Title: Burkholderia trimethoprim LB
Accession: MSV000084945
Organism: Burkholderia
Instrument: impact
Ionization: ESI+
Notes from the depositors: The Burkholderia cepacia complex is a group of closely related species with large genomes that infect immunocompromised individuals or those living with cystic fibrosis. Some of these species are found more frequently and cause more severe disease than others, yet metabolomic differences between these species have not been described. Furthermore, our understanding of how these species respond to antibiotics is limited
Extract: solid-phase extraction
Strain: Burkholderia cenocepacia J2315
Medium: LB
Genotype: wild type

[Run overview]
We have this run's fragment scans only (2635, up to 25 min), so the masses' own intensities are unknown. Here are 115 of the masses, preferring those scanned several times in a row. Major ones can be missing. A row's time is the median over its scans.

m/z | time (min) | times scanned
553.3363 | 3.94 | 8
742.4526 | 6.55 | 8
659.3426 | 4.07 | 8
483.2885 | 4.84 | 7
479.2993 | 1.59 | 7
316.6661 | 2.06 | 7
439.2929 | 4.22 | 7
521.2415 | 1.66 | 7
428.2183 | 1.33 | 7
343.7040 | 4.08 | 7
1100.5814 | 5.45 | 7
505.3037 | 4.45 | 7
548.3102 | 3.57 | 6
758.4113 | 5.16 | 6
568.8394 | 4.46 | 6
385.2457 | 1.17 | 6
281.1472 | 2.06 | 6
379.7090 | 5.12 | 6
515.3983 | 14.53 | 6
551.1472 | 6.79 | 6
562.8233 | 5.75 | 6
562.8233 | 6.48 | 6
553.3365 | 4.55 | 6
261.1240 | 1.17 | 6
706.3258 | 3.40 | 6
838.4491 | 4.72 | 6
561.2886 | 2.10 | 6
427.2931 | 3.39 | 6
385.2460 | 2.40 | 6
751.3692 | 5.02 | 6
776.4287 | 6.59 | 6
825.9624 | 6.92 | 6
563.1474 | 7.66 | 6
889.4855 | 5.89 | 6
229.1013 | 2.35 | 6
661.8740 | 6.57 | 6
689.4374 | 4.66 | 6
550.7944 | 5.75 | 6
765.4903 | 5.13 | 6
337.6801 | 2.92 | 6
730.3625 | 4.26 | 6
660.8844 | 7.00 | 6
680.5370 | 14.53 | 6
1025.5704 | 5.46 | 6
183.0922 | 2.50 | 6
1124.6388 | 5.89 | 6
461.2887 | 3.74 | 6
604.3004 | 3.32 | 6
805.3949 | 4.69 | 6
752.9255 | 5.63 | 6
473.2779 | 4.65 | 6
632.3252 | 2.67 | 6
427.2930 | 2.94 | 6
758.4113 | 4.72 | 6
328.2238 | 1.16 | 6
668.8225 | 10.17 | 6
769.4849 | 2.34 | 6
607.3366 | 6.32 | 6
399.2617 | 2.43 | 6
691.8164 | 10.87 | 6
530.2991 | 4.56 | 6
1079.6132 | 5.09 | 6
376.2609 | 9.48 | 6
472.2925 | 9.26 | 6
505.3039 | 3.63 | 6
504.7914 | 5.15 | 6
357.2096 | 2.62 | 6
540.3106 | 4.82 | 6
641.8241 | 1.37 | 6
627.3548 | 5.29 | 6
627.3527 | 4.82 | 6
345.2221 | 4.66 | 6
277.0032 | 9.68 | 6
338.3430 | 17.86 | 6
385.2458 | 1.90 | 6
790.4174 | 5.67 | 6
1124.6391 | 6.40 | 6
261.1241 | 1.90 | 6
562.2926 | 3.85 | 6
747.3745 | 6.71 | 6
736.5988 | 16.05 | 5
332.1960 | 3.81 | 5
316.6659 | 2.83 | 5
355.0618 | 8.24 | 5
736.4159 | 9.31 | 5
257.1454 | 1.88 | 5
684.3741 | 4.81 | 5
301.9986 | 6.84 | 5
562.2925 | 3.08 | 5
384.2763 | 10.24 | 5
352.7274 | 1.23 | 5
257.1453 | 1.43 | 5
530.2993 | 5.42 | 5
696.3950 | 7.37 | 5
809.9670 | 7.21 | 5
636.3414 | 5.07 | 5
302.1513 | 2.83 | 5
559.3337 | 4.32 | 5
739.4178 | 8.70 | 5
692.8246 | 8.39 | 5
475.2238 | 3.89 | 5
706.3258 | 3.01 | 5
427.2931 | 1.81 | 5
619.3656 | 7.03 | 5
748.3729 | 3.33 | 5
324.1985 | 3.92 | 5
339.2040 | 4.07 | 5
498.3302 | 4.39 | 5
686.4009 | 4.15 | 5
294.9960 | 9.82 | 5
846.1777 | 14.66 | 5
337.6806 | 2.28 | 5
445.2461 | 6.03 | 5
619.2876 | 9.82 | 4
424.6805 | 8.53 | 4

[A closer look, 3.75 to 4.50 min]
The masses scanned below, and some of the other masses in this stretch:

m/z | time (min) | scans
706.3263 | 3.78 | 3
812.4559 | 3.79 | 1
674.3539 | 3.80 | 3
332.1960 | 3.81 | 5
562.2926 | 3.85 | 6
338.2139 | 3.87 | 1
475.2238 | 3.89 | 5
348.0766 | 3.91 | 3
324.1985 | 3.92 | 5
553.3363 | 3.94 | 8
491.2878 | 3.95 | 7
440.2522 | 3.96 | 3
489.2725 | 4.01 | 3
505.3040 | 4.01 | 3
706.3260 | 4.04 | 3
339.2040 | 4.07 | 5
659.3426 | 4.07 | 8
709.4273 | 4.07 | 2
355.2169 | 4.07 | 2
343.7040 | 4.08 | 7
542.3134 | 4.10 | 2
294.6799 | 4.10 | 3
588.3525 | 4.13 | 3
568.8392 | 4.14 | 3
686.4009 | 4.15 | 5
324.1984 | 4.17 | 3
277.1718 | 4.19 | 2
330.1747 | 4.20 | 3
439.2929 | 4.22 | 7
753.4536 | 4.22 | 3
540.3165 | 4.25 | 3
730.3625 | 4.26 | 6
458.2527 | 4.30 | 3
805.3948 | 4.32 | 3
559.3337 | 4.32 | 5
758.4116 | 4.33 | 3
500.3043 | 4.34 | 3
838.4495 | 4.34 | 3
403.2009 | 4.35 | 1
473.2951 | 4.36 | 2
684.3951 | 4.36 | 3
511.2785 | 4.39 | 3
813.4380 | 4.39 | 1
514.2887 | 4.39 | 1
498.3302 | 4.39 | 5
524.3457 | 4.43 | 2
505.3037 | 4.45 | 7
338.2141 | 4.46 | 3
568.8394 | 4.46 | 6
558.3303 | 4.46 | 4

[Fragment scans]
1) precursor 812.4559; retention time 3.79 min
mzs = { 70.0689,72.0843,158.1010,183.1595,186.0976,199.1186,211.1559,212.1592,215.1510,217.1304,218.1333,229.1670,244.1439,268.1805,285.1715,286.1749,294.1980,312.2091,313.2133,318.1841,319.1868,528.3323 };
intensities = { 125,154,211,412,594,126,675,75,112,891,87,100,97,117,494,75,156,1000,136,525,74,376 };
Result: Ion formula probably C36H62N9O12+. A better scan would help confirm this. Confidence 0.56.
Peaks:
211.1559 C10H19N4O+
215.1510 C9H19N4O2+
217.1304 C8H17N4O3+
294.1980 C19H24N3+

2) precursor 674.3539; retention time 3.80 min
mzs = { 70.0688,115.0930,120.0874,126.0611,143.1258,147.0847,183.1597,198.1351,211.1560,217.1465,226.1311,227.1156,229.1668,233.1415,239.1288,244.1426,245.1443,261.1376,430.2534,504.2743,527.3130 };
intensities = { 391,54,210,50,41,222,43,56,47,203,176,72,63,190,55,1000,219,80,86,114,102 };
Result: [M+H]+ of C32H47N7O9; probably CC(C)C(NC(=O)C(CO)NC(=O)C(CCC(N)=O)NC(=O)C1CCCN1C(=O)C1CCCN1C(=O)C(N)Cc1ccccc1)C(=O)O or a near isomer. A better scan would help confirm this. Confidence 0.72.
Peaks:
198.1351 C8H16N5O+
211.1560 C10H19N4O+
226.1311 C9H16N5O2+
233.1415 C14H19NO2+•
239.1288 C13H19O4+
430.2534 C15H36N5O9+

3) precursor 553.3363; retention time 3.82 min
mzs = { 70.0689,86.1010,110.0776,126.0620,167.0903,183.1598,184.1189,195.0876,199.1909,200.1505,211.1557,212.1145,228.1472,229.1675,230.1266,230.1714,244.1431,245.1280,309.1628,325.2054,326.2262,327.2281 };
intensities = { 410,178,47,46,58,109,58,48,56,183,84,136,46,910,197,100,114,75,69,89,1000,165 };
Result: Likely formula C26H44N6O7 ([M+H]+, ion C26H45N6O7+). Confidence 0.91. Class: Polypeptides. A better scan would help confirm this.
Peaks:
200.1505 C8H18N5O+
211.1557 C10H19N4O+
326.2262 C22H30O2+•

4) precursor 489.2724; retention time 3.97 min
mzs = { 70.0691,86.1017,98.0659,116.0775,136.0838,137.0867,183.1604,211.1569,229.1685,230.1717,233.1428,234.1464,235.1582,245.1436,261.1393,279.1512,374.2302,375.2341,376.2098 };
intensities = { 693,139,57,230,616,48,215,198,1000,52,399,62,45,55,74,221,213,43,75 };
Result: [M+H]+ of C25H36N4O6; a weak lead is CC(C)CC(N)C(=O)N1CCCC1C(=O)NC(Cc1ccc(O)cc1)C(=O)N1CCCC1C(=O)O or something close to it. Confidence 0.51. Class: Polypeptides. A better scan would help confirm this.
Peaks:
183.1604 C9H19N4+
211.1569 C10H19N4O+
233.1428 C14H19NO2+•
261.1393 C18H17N2+
374.2302 C17H32N3O6+ loss of C8H5N
Possible structures for C25H36N4O6 [M+H]+ (probability):
10% CC(C)CC(N)C(=O)N1CCCC1C(=O)NC(Cc1ccc(O)cc1)C(=O)N1CCCC1C(=O)O
90% other

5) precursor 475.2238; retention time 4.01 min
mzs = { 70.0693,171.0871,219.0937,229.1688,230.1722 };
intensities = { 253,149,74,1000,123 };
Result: The ion is C20H35N4O7S+. A better scan would help confirm this. Confidence 0.95.

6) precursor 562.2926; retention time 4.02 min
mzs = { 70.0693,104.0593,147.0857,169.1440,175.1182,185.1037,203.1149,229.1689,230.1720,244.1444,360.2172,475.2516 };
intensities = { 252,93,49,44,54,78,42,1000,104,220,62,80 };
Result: Likely formula C24H43N5O8S ([M+H]+, ion C24H44N5O8S+). A better scan would help confirm this. Confidence 0.89.
Peaks:
185.1037 C7H13N4O2+
203.1149 C7H15N4O3+
244.1444 C14H18N3O+
360.2172 C21H30NO4+
Possible structures for C24H43N5O8S [M+H]+ (probability):
6% CSCCC(NC(=O)C(NC(=O)C(N)C(C)O)C(C)O)C(=O)N1CCCC1C(=O)NC(CC(C)C)C(=O)O (in silico)
4% CCC(C)C(NC(=O)C1CCCN1C(=O)C(CCSC)NC(=O)C(NC(=O)C(N)C(C)O)C(C)O)C(=O)O (in silico)
90% other

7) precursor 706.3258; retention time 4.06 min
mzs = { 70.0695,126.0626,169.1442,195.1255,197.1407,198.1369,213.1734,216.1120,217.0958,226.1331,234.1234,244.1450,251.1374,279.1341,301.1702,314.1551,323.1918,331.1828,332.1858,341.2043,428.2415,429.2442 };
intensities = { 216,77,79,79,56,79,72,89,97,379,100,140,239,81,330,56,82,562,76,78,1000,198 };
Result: Likely formula C32H47N7O9S ([M+H]+, ion C32H48N7O9S+). A better scan would help confirm this. Confidence 0.71.
Peaks:
195.1255 C9H15N4O+
197.1407 C9H17N4O+
226.1331 C6H20N5O2S+
244.1450 C14H18N3O+
279.1341 C14H19N2O4+
323.1918 C16H27N4OS+
331.1828 C10H27N4O8+
341.2043 C12H29N4O7+
Possible structures for C32H47N7O9S [M+H]+ (probability):
12% CSCCC(N)C(=O)NC(Cc1ccccc1)C(=O)N1CCCC1C(=O)N1CCCC1C(=O)NC(CCC(N)=O)C(=O)NC(CO)C(=O)O (in silico)
88% other

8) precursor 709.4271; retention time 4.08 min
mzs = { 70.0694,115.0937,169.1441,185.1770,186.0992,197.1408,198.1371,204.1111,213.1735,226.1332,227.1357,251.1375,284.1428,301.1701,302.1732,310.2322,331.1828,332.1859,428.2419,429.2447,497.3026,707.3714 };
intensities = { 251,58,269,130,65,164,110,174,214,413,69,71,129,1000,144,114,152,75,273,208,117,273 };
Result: Ion formula probably C33H57N8O9+. A better scan would help confirm this. Confidence 0.70.
Peaks:
185.1770 C9H21N4+
186.0992 C6H12N5O2+
197.1408 C9H17N4O+
251.1375 C9H15N8O+
301.1701 C21H21N2+
331.1828 C10H27N4O8+
497.3026 C29H41N2O5+

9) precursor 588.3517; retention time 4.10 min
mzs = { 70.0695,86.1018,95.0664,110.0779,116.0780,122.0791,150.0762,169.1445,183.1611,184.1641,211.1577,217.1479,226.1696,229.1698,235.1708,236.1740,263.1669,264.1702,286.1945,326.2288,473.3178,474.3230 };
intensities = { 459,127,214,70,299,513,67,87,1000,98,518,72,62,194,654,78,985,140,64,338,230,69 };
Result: Ion formula probably C29H46N7O6+. A better scan would help confirm this. Confidence 0.69.
Peaks:
150.0762 C5H12NO4+
169.1445 C8H17N4+
183.1611 C9H19N4+
235.1708 C15H23O2+
263.1669 C19H21N+•
326.2288 C13H32N3O6+

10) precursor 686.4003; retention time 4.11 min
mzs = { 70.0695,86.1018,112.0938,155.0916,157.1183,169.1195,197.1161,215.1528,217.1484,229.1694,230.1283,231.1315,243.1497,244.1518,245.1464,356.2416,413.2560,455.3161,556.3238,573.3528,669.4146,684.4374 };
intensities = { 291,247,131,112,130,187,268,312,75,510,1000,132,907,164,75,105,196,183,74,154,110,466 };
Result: Likely formula C33H51N9O7 ([M+H]+, ion C33H52N9O7+). A better scan would help confirm this. Confidence 0.83.
Peaks:
169.1195 C6H13N6+
197.1161 C7H13N6O+
230.1283 C11H14N6+•
243.1497 C15H19N2O+
356.2416 C15H30N7O3+
556.3238 C23H42N9O7+ loss of C10H10
573.3528 C28H45N8O5+ loss of C5H7NO2
Possible structures for C33H51N9O7 [M+H]+ (probability):
38% CCC(C)C(NC(=O)C1CCCN1C(=O)C(Cc1ccccc1)NC(=O)C1CCCN1C(=O)CNC(=O)C(N)CCCNC(=N)N)C(=O)O
62% other

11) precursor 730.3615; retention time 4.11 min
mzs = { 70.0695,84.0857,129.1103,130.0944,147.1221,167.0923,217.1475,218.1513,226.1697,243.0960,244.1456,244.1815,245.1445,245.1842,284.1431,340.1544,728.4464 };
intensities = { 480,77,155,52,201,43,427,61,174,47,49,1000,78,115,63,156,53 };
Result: Likely formula C35H51N7O8S ([M+H]+, ion C35H52N7O8S+). Confidence 0.91. Class: Carboxylic acids and derivatives. A better scan would help confirm this.
Peaks:
217.1475 C14H19NO+•
243.0960 C14H15N2S+
244.1456 C14H18N3O+
244.1815 C15H22N3+
245.1445 C10H21N4OS+
284.1431 C13H22N3O2S+

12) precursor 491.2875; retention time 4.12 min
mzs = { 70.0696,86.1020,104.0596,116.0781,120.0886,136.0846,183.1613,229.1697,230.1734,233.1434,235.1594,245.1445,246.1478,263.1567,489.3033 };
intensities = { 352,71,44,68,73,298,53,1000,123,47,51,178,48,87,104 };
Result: Likely formula C25H38N4O6 ([M+H]+, ion C25H39N4O6+). A better scan would help confirm this. Confidence 0.92.
Peaks:
183.1613 C9H19N4+
Possible structures for C25H38N4O6 [M+H]+ (probability):
13% tyrosyl-l-valyl-l-prolyl-l-leucine, CC(C)CC(NC(=O)C1CCCN1C(=O)C(NC(=O)C(N)Cc1ccc(O)cc1)C(C)C)C(=O)O
4% CCC(C)C(NC(=O)C1CCCN1C(=O)C(NC(=O)C(N)Cc1ccc(O)cc1)C(C)C)C(=O)O (in silico)
83% other

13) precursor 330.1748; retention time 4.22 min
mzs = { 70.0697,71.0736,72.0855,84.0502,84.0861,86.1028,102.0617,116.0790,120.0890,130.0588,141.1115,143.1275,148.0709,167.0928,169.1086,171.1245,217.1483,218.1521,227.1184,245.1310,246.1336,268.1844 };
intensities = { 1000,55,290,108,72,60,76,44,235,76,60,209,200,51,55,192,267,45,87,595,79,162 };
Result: Small ions: 171.1245 C7H15N4O+. Formula: undetermined. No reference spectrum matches.

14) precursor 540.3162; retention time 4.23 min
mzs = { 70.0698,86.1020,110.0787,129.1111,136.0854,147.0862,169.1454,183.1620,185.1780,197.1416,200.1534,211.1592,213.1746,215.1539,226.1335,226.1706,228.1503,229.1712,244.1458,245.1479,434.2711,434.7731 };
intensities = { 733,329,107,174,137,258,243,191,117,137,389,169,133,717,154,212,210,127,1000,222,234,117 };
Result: Small ions: 169.1454 C8H17N4+. Formula: undetermined. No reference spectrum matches.

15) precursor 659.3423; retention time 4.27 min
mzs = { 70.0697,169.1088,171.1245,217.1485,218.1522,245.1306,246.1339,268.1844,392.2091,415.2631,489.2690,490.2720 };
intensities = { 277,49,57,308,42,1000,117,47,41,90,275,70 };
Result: The ion is C32H47N6O9+. A better scan would help confirm this.

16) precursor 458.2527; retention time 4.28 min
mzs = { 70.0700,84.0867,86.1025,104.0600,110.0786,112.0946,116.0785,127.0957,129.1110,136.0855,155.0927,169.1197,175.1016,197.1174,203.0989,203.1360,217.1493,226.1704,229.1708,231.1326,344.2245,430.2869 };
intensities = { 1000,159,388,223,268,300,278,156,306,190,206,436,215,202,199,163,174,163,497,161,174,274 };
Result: Ion formula probably C22H32N7O4+. A better scan would help confirm this.

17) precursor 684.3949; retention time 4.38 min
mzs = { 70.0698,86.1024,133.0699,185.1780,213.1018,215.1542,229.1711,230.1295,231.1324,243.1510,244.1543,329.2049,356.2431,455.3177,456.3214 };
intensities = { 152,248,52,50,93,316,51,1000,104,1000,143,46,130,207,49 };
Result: Likely formula C31H53N7O10 ([M+H]+, ion C31H54N7O10+). A better scan would help confirm this. Confidence 0.84.
Peaks:
215.1542 C14H19N2+
230.1295 C13H16N3O+
329.2049 C11H29N4O7+

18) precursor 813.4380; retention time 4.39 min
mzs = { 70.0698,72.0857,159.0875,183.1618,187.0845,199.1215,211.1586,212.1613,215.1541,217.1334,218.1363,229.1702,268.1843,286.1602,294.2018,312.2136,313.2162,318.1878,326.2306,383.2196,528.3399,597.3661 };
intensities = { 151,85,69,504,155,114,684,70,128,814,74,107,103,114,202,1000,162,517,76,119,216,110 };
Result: Likely formula C36H60N8O13 ([M+H]+, ion C36H61N8O13+). A better scan would help confirm this. Confidence 0.88.
Peaks:
159.0875 C5H11N4O2+
183.1618 C9H19N4+
215.1541 C14H19N2+
217.1334 C13H17N2O+
286.1602 C21H20N+
312.2136 C12H30N3O6+

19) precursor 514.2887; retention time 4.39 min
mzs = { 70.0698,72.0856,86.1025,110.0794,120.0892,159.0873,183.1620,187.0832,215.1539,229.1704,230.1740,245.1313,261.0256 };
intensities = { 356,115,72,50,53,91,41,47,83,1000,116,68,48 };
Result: Likely formula C23H39N5O8 ([M+H]+, ion C23H40N5O8+). A better scan would help confirm this. Confidence 0.90.
Peaks:
159.0873 C5H11N4O2+
183.1620 C9H19N4+
187.0832 C6H11N4O3+

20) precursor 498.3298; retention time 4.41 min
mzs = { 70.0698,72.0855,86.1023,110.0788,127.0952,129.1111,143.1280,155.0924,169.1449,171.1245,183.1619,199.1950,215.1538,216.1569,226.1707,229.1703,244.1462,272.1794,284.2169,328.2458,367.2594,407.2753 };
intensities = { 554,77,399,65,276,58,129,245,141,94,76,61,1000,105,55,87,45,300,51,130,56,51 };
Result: The ion is C24H44N5O6+. A better scan would help confirm this.

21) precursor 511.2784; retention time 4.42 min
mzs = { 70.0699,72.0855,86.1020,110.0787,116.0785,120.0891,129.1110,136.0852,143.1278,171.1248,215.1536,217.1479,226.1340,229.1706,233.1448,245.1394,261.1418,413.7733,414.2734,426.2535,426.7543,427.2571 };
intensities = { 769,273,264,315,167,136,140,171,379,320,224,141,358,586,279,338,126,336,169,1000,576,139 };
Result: Small ions: 171.1248 C7H15N4O+. Formula: undetermined. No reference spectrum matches.

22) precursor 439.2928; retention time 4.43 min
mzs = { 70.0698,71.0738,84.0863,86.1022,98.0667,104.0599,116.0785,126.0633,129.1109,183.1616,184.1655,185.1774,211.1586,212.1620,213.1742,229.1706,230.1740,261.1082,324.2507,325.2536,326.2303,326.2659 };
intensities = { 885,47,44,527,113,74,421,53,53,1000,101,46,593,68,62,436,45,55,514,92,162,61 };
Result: The ion is C22H39N4O5+. A better scan would help confirm this.

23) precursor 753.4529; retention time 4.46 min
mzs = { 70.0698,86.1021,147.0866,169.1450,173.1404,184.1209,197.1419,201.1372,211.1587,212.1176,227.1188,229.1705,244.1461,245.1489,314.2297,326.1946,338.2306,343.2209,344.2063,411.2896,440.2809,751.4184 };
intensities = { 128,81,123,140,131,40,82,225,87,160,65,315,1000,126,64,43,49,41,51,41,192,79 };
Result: Small ions: 173.1404 C7H17N4O+, 169.1450 C8H17N4+. Formula: undetermined. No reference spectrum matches.

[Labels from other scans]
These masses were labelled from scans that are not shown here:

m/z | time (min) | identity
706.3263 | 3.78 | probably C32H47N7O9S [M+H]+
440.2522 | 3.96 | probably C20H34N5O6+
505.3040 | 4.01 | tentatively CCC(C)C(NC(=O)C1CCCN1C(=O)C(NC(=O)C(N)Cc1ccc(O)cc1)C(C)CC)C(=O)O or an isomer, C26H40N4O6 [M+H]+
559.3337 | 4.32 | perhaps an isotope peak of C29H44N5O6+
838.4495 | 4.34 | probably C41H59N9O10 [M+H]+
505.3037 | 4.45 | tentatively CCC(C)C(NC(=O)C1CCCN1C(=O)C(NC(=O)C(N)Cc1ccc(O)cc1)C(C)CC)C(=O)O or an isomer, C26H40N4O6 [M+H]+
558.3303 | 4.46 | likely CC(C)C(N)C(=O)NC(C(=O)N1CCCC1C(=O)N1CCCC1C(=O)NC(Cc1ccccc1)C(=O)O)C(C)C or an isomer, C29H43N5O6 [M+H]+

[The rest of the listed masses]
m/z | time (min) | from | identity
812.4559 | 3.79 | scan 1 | tentatively C36H62N9O12+
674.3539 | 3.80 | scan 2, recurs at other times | likely CC(C)C(NC(=O)C(CO)NC(=O)C(CCC(N)=O)NC(=O)C1CCCN1C(=O)C1CCCN1C(=O)C(N)Cc1ccccc1)C(=O)O or an isomer, C32H47N7O9 [M+H]+ (perhaps background, or a peak's tail)
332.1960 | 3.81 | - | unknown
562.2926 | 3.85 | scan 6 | probably C24H43N5O8S [M+H]+
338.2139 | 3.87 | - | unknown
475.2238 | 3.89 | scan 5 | probably C20H35N4O7S+
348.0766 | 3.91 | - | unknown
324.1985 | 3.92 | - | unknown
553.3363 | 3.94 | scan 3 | probably C26H44N6O7 [M+H]+
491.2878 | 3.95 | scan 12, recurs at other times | probably C25H38N4O6 [M+H]+ (perhaps background, or a peak's tail)
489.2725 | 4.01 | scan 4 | tentatively CC(C)CC(N)C(=O)N1CCCC1C(=O)NC(Cc1ccc(O)cc1)C(=O)N1CCCC1C(=O)O or an isomer, C25H36N4O6 [M+H]+
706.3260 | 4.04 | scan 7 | probably C32H47N7O9S [M+H]+
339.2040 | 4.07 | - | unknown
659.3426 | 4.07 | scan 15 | probably C32H47N6O9+
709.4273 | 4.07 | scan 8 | tentatively C33H57N8O9+
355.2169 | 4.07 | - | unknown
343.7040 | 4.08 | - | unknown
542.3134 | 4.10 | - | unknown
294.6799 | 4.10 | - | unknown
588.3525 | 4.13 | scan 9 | tentatively C29H46N7O6+
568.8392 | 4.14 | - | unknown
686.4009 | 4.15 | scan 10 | probably C33H51N9O7 [M+H]+
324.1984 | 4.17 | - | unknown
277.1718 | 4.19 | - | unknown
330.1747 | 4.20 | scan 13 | unknown
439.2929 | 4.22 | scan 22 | probably C22H39N4O5+
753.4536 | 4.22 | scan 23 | unknown
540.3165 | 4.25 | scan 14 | unknown
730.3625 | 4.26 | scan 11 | probably C35H51N7O8S [M+H]+
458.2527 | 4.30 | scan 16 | tentatively C22H32N7O4+
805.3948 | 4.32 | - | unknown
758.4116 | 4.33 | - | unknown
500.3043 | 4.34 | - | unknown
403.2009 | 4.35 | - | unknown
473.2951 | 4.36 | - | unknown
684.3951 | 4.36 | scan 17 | probably C31H53N7O10 [M+H]+
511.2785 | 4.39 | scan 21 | unknown
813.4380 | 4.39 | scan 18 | probably C36H60N8O13 [M+H]+
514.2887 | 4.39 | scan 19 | probably C23H39N5O8 [M+H]+
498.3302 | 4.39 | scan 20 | probably C24H44N5O6+
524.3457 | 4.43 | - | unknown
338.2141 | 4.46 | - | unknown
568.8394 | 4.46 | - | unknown